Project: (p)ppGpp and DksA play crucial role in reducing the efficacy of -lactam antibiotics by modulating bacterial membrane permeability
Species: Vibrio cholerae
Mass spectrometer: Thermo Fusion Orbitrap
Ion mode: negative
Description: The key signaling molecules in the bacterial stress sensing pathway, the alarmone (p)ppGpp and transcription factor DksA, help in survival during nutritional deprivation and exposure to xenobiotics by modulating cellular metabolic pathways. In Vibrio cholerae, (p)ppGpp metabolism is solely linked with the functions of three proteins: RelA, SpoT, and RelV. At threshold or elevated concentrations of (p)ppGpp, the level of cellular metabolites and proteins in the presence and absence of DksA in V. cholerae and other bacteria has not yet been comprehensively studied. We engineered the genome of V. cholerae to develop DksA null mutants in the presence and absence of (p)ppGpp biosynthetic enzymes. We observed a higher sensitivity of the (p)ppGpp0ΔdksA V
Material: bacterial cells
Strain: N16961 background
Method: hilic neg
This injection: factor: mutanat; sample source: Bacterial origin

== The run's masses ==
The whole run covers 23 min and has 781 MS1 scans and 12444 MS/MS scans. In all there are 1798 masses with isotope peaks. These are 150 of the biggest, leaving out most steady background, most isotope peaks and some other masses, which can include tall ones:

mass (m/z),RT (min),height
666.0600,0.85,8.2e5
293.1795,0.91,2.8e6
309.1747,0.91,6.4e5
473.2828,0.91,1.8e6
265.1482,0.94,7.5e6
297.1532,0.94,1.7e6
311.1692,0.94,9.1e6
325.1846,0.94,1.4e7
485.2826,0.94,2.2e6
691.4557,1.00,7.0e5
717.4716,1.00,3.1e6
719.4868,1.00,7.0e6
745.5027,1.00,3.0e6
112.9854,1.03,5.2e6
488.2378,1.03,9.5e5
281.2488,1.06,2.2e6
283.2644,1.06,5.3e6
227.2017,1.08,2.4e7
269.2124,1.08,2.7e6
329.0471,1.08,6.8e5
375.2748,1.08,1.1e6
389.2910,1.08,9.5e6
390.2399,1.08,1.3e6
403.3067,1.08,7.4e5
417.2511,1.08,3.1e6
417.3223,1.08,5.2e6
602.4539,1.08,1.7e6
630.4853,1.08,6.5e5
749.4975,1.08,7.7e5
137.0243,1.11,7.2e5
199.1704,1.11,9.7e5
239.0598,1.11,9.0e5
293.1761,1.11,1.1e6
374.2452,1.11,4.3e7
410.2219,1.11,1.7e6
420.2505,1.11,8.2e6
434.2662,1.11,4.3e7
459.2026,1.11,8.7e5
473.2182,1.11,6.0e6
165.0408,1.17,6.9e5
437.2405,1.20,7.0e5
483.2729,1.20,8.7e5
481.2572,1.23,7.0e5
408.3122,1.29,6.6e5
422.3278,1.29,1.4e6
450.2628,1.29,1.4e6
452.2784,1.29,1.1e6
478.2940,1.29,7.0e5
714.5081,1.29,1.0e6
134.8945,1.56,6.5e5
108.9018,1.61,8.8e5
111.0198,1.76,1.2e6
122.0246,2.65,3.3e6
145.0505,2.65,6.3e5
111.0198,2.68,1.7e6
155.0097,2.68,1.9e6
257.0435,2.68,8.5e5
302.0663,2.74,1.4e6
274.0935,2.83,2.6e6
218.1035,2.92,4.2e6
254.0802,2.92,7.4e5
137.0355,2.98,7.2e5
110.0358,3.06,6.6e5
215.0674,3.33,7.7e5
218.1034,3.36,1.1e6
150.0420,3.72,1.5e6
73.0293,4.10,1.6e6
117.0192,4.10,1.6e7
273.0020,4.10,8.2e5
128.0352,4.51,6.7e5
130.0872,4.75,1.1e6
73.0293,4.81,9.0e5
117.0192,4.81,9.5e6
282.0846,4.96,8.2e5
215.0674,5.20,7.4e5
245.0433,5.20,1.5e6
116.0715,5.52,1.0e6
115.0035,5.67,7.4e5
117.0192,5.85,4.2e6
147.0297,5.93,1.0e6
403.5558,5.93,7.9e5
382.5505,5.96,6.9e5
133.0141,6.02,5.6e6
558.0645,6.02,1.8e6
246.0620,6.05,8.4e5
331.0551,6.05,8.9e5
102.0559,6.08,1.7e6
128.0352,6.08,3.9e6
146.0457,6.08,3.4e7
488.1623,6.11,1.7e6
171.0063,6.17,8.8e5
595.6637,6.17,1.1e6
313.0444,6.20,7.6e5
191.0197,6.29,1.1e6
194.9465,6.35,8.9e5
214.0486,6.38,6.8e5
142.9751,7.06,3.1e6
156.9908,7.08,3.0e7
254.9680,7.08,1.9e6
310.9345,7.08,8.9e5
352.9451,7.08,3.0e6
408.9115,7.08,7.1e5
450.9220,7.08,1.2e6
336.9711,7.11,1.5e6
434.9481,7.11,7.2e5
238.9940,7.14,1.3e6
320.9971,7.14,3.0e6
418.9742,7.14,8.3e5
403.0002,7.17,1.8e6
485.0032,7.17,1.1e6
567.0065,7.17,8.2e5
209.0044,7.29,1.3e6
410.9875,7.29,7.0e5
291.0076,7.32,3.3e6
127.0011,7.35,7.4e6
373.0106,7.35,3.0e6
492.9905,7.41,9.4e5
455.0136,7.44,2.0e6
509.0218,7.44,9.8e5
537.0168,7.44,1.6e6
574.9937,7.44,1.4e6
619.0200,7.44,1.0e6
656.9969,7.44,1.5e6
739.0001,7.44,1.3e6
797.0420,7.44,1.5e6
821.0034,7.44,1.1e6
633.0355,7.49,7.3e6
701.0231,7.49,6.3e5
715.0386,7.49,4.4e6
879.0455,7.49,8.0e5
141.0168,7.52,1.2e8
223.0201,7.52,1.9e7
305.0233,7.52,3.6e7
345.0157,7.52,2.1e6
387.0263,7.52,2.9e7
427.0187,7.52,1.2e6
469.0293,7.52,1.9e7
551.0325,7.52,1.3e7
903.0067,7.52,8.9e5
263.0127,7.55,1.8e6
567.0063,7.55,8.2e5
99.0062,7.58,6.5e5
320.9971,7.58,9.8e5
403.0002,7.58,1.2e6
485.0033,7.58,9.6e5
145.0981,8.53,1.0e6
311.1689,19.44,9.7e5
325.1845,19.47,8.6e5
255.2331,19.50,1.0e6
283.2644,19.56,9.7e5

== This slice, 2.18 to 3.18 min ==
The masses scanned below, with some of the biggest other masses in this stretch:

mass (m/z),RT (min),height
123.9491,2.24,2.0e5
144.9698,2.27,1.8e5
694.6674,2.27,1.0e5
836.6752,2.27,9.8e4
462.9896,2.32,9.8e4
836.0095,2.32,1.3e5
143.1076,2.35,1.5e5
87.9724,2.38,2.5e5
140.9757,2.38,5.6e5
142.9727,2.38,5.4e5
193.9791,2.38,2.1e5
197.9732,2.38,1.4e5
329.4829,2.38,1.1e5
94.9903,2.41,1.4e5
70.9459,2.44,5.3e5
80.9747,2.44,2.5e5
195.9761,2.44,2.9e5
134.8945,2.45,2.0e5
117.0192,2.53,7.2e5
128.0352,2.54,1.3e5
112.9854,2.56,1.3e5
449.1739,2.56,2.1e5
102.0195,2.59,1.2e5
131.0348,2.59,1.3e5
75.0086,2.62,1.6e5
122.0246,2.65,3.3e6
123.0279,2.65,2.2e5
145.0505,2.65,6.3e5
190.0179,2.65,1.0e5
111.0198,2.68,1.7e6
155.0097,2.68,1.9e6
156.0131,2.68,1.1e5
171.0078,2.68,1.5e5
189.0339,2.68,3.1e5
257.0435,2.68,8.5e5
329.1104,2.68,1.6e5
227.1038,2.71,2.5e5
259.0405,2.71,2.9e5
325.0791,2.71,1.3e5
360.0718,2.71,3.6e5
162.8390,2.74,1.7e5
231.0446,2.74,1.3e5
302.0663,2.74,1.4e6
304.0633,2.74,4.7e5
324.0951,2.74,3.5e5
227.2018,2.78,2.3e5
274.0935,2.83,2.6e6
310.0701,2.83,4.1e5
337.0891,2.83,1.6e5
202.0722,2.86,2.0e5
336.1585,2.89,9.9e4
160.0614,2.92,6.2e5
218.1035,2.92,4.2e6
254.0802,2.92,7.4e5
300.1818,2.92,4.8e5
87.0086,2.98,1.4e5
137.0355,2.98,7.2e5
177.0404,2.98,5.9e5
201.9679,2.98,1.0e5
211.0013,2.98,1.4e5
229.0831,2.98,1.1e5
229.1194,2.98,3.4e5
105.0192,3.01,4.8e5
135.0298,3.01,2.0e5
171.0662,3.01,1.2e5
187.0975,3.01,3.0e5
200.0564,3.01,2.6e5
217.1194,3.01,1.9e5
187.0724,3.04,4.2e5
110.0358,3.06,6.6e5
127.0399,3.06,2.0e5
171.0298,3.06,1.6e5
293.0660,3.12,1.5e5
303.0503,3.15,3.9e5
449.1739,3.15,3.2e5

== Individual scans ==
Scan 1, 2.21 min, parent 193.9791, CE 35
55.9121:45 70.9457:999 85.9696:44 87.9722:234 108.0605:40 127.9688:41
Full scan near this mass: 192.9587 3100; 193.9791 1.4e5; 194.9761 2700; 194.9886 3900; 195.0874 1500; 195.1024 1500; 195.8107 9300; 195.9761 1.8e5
Reads as inorganic or metal-containing ion.

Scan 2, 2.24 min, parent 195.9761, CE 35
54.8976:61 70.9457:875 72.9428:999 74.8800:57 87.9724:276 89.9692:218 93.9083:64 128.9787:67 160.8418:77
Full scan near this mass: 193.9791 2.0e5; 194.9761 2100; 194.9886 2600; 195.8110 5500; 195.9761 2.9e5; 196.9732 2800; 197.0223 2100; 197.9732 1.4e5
Reads as inorganic or metal-containing ion.

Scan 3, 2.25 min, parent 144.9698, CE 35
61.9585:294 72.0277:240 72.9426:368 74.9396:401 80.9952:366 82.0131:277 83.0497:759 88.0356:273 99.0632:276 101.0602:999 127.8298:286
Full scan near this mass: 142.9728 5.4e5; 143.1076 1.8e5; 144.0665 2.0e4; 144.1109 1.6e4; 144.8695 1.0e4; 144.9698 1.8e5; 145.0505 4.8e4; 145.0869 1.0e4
Reads as inorganic or metal-containing ion. A better scan would help confirm this.

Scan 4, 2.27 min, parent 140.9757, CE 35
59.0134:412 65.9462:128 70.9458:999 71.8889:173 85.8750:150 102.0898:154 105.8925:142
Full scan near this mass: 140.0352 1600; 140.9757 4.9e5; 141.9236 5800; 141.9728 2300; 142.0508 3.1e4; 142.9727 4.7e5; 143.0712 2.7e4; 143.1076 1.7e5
Reads as inorganic or metal-containing ion.

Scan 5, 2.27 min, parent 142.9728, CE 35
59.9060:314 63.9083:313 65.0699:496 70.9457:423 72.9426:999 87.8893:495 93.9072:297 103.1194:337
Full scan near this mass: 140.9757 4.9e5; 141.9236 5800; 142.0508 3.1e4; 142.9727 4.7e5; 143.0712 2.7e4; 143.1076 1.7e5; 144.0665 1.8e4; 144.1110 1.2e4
Reads as inorganic or metal-containing ion.

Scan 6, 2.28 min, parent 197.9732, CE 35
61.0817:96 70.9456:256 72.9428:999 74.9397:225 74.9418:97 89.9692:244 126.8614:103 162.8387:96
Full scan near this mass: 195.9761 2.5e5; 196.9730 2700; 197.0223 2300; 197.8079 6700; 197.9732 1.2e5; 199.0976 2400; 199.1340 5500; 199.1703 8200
Reads as inorganic or metal-containing ion.

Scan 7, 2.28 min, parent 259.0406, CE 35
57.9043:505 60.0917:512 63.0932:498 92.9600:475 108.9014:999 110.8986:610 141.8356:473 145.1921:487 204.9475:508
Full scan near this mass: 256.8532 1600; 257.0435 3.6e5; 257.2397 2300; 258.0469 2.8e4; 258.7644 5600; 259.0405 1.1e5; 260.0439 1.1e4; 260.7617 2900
Reads as inorganic or metal-containing ion.

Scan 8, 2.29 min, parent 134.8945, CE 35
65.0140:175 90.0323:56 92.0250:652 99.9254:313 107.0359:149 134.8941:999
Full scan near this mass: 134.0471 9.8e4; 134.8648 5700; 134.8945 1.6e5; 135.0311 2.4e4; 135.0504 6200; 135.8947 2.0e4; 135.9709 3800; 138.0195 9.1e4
Formula: undetermined. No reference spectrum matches.

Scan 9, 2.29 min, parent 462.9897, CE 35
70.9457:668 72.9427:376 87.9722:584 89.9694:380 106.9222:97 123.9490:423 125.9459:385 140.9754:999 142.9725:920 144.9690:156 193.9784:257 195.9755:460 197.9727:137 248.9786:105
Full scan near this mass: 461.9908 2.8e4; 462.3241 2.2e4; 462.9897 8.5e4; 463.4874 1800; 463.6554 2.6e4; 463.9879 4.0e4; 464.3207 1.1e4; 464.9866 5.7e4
Reads as inorganic or metal-containing ion.

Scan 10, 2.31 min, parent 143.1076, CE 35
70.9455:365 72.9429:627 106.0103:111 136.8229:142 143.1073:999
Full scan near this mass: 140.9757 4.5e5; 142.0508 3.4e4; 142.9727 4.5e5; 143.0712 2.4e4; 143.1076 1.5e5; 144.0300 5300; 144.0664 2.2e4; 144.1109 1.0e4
Ion formula C8H15O2-; adduct and structure open. A better scan would help confirm this. Some main peaks are unassigned, so the spectrum may be mixed. The spectrum may be mixed.

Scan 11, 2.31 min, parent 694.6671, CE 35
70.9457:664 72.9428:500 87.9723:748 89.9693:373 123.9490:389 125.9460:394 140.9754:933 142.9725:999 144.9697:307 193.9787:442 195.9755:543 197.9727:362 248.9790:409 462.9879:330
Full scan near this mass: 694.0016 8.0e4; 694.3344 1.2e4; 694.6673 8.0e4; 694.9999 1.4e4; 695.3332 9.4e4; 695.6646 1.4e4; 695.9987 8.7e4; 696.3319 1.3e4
Reads as inorganic or metal-containing ion. The spectrum may be mixed.

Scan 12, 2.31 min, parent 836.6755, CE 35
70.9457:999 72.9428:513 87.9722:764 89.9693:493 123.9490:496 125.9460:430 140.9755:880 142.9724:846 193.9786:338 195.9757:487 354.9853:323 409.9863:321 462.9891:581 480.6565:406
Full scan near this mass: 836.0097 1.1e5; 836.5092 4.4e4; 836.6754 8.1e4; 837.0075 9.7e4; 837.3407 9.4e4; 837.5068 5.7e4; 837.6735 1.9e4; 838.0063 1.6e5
Reads as multiply charged ion. This ion alone may not settle the call. The spectrum may be mixed.

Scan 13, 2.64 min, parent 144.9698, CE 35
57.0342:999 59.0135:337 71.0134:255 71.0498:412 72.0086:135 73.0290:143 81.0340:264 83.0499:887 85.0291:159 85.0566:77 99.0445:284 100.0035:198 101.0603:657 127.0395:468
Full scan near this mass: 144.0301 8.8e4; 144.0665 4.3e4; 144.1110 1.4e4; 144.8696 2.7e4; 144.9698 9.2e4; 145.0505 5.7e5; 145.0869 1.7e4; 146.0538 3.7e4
Formula: undetermined. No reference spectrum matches. The spectrum may be mixed.

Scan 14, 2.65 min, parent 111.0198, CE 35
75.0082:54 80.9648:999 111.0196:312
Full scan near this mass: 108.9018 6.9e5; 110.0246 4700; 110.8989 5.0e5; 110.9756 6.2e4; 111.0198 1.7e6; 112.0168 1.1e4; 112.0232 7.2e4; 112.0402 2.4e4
Ion formula C4H3N2O2-; adduct and structure open. Possibly formed in the source. Some main peaks are unassigned, so the spectrum may be mixed.

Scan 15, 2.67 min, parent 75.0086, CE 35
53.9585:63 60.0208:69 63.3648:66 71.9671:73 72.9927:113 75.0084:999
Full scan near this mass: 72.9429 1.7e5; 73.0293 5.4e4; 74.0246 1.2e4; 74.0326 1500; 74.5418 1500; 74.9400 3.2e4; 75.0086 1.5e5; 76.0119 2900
Ion formula C2H3O3-; adduct and structure open. A better scan would help confirm this.

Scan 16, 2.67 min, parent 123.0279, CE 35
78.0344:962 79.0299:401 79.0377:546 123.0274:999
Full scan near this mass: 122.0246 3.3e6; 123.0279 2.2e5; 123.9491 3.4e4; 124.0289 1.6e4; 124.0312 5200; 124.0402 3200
Mass differences fit CO2 to 79.0377. C6H4NO2-; most likely C6H5NO2 as [M-H]-. No structure assigned. What was isolated is the M+1 isotope of that ion.

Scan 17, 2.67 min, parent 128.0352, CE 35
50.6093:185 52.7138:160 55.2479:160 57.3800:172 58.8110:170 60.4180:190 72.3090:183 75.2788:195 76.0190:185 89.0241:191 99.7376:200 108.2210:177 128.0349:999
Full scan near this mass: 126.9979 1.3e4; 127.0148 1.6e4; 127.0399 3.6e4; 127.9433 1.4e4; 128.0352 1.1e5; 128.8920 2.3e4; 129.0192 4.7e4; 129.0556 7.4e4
Ion formula C5H6NO3-; adduct and structure open. A better scan would help confirm this. Some main peaks are unassigned, so the spectrum may be mixed.

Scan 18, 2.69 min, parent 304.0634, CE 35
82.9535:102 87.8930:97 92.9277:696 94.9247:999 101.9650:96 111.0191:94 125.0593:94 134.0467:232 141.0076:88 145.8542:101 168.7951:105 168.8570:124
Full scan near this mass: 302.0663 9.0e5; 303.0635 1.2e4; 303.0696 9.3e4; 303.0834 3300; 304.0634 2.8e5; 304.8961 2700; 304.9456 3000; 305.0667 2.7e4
Reads as inorganic or metal-containing ion.

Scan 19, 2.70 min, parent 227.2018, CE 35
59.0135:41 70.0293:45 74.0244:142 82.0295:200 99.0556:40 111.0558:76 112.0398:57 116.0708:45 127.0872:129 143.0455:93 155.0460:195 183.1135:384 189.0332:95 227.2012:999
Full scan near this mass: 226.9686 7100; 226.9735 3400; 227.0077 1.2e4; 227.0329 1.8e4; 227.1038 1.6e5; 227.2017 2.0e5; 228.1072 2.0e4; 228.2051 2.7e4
Ion formula C14H27O2-; adduct and structure open. The spectrum may be mixed.

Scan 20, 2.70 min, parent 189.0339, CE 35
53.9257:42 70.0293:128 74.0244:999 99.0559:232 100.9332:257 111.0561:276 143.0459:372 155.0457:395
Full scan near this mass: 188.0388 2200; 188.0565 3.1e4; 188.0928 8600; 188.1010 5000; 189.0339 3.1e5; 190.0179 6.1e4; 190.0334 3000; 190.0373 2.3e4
Ion formula C6H9N2O3S-; adduct and structure open. Likely class: Carboxylic acids and derivatives.

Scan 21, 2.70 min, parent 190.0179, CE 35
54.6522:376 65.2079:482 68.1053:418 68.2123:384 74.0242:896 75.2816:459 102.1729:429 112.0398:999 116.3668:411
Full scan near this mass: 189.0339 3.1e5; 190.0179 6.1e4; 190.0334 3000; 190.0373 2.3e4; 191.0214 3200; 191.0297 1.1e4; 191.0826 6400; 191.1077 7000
Tentative composition C6H8NO4S-. A better scan would help confirm this. Some main peaks are unassigned, so the spectrum may be mixed.

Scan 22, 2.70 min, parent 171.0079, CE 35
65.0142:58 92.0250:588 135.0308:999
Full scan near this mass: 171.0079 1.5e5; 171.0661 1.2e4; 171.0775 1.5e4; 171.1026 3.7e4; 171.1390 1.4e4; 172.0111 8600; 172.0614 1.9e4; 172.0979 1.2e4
Ion formula C5H4ClN4O-; adduct and structure open.

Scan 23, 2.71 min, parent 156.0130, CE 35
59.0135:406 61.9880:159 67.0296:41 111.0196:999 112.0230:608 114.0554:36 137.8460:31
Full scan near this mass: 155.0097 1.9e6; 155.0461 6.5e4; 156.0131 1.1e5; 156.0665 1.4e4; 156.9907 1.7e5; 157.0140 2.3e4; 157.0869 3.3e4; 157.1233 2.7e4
Mass differences fit CO2 to 112.0230. Ion formula C5H3N2O4-; adduct and structure open. What was isolated is the M+1 isotope of that ion.

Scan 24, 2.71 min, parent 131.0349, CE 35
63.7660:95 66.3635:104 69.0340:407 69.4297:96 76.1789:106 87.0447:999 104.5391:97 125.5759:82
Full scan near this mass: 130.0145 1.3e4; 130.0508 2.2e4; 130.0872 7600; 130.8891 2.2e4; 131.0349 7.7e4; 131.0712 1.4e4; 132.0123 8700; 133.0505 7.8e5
Mass differences fit CO2 to 87.0447. Ion formula C5H7O4-; adduct and structure open.

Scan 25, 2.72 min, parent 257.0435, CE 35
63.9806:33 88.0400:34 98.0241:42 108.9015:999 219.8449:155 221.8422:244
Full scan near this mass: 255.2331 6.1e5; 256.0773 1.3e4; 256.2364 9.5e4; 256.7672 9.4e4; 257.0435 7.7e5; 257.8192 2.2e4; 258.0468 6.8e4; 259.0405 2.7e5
Reads as inorganic or metal-containing ion.

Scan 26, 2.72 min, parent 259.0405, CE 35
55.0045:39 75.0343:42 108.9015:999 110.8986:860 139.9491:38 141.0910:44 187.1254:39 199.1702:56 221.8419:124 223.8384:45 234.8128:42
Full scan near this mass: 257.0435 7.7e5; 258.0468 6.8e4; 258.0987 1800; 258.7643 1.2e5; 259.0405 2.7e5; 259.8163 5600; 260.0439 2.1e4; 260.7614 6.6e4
Reads as inorganic or metal-containing ion.

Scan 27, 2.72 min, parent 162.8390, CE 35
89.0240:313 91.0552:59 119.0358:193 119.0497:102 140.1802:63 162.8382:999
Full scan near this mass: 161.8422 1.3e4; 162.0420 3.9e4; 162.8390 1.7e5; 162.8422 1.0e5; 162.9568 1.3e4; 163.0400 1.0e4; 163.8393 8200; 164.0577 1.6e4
Formula: undetermined. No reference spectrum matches.

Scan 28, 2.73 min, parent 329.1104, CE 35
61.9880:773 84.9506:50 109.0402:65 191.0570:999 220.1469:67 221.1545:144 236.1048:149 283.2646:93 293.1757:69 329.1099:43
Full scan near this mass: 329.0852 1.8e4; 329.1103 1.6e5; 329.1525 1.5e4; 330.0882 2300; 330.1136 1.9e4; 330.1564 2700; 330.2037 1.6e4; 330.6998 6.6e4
Ranked ion formulas (unconfirmed): C12H17N4O7-, score 0.41. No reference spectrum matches.

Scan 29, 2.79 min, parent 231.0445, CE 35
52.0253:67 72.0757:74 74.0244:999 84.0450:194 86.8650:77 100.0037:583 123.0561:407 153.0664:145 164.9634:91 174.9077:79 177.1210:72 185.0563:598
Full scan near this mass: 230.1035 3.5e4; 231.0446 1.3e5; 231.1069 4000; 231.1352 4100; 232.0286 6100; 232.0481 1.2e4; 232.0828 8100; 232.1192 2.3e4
C8H11N2O4S-; most likely C8H12N2O4S as [M-H]-. No structure assigned. Likely class: Carboxylic acids and derivatives.

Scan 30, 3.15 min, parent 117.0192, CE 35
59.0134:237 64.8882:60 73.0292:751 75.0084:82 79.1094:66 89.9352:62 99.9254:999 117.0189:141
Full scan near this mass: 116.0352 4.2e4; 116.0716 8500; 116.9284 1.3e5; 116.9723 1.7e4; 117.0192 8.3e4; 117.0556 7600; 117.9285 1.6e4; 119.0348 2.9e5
Mass differences fit CO2 to 73.0292. Ion formula C4H5O4-; adduct and structure open. A better scan would help confirm this. The spectrum may be mixed.

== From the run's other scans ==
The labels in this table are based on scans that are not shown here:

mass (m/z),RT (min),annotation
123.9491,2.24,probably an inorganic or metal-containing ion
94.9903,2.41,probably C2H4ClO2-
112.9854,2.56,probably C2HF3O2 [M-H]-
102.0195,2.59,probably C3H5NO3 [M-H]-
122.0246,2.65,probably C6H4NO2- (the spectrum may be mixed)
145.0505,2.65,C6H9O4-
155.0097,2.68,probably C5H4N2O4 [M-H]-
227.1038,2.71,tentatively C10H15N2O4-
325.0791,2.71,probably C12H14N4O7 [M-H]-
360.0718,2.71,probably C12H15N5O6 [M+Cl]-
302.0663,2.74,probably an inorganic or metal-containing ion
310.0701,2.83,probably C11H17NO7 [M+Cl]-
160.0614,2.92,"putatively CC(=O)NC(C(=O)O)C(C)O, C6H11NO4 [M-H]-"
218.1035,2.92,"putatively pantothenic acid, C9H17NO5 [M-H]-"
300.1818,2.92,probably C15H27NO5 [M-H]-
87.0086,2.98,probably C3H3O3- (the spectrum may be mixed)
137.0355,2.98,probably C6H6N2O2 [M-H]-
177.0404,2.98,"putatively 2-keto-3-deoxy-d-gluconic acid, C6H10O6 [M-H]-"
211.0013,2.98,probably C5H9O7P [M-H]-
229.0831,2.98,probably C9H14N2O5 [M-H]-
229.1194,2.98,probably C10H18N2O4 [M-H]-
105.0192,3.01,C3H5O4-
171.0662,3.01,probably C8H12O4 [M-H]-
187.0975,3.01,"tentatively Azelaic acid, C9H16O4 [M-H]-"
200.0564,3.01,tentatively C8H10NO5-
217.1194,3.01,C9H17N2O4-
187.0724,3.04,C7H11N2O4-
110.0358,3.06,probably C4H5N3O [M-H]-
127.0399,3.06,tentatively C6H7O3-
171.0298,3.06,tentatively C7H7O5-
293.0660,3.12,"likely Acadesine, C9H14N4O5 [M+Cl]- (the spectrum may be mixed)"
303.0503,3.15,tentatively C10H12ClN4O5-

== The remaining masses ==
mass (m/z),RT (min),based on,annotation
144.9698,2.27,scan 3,probably an inorganic or metal-containing ion
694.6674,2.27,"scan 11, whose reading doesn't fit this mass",unlabelled
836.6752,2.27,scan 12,probably a multiply charged ion
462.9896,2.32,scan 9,probably an inorganic or metal-containing ion
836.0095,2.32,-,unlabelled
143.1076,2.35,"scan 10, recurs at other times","probably C8H15O2- (the spectrum may be mixed) (perhaps background, or a peak's tail)"
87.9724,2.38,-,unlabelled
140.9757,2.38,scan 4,probably an inorganic or metal-containing ion
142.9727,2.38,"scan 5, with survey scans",probably an isotope peak of 140.9757
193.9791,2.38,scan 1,probably an inorganic or metal-containing ion
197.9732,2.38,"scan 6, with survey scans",probably an isotope peak of 195.9761
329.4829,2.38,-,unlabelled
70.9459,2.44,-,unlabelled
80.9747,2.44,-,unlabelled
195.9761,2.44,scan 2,probably an inorganic or metal-containing ion
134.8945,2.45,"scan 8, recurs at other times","unlabelled (perhaps background, or a peak's tail)"
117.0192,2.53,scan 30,probably C4H5O4- (the spectrum may be mixed)
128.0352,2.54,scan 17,probably C5H6NO3- (the spectrum may be mixed)
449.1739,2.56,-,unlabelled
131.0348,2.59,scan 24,C5H7O4-
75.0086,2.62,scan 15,probably C2H3O3-
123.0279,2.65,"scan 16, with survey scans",probably an isotope peak of 122.0246
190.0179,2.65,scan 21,tentatively C6H8NO4S- (the spectrum may be mixed)
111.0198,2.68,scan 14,probably C4H3N2O2- (the spectrum may be mixed)
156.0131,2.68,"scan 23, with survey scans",probably an isotope peak of 155.0097
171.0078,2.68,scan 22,C5H4ClN4O-
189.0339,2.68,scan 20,C6H9N2O3S-
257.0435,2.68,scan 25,probably an inorganic or metal-containing ion
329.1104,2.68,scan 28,unlabelled
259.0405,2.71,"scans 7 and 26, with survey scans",probably an isotope peak of 257.0435
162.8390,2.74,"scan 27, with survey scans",probably an isotope peak of 160.8419
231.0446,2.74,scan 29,probably C8H12N2O4S [M-H]-
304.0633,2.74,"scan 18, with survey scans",probably an isotope peak of 302.0663
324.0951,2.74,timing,probably [M-H]- of the molecule that gives 360.0718 (C12H15N5O6)
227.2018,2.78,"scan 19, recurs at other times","probably C14H27O2- (the spectrum may be mixed) (perhaps background, or a peak's tail)"
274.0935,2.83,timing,probably [M-H]- of the molecule that gives 310.0701 (C11H17NO7)
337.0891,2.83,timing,probably [M+NO3]- of the molecule that gives 310.0701 (C11H17NO7)
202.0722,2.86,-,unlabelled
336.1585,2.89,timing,probably [M+Cl]- of the molecule that gives 300.1818 (C15H27NO5)
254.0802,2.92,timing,probably [M+Cl]- of the molecule that gives 218.1035 (putatively pantothenic acid)
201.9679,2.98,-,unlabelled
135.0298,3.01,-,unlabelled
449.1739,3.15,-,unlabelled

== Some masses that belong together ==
- At 2.71 min, 2 masses probably come from one molecule, C12H15N5O6: 360.0718 [M+Cl]- and 324.0951 [M-H]-.
- At 2.83 min, 3 masses probably come from one molecule, C11H17NO7: 310.0701 [M+Cl]-, 274.0935 [M-H]- and 337.0891 [M+NO3]-.
- At 2.92 min, 2 masses probably come from one molecule, putatively pantothenic acid (C9H17NO5): 218.1035 [M-H]- and 254.0802 [M+Cl]-.
- At 2.92 min, 2 masses probably come from one molecule, C15H27NO5: 300.1818 [M-H]- and 336.1585 [M+Cl]-.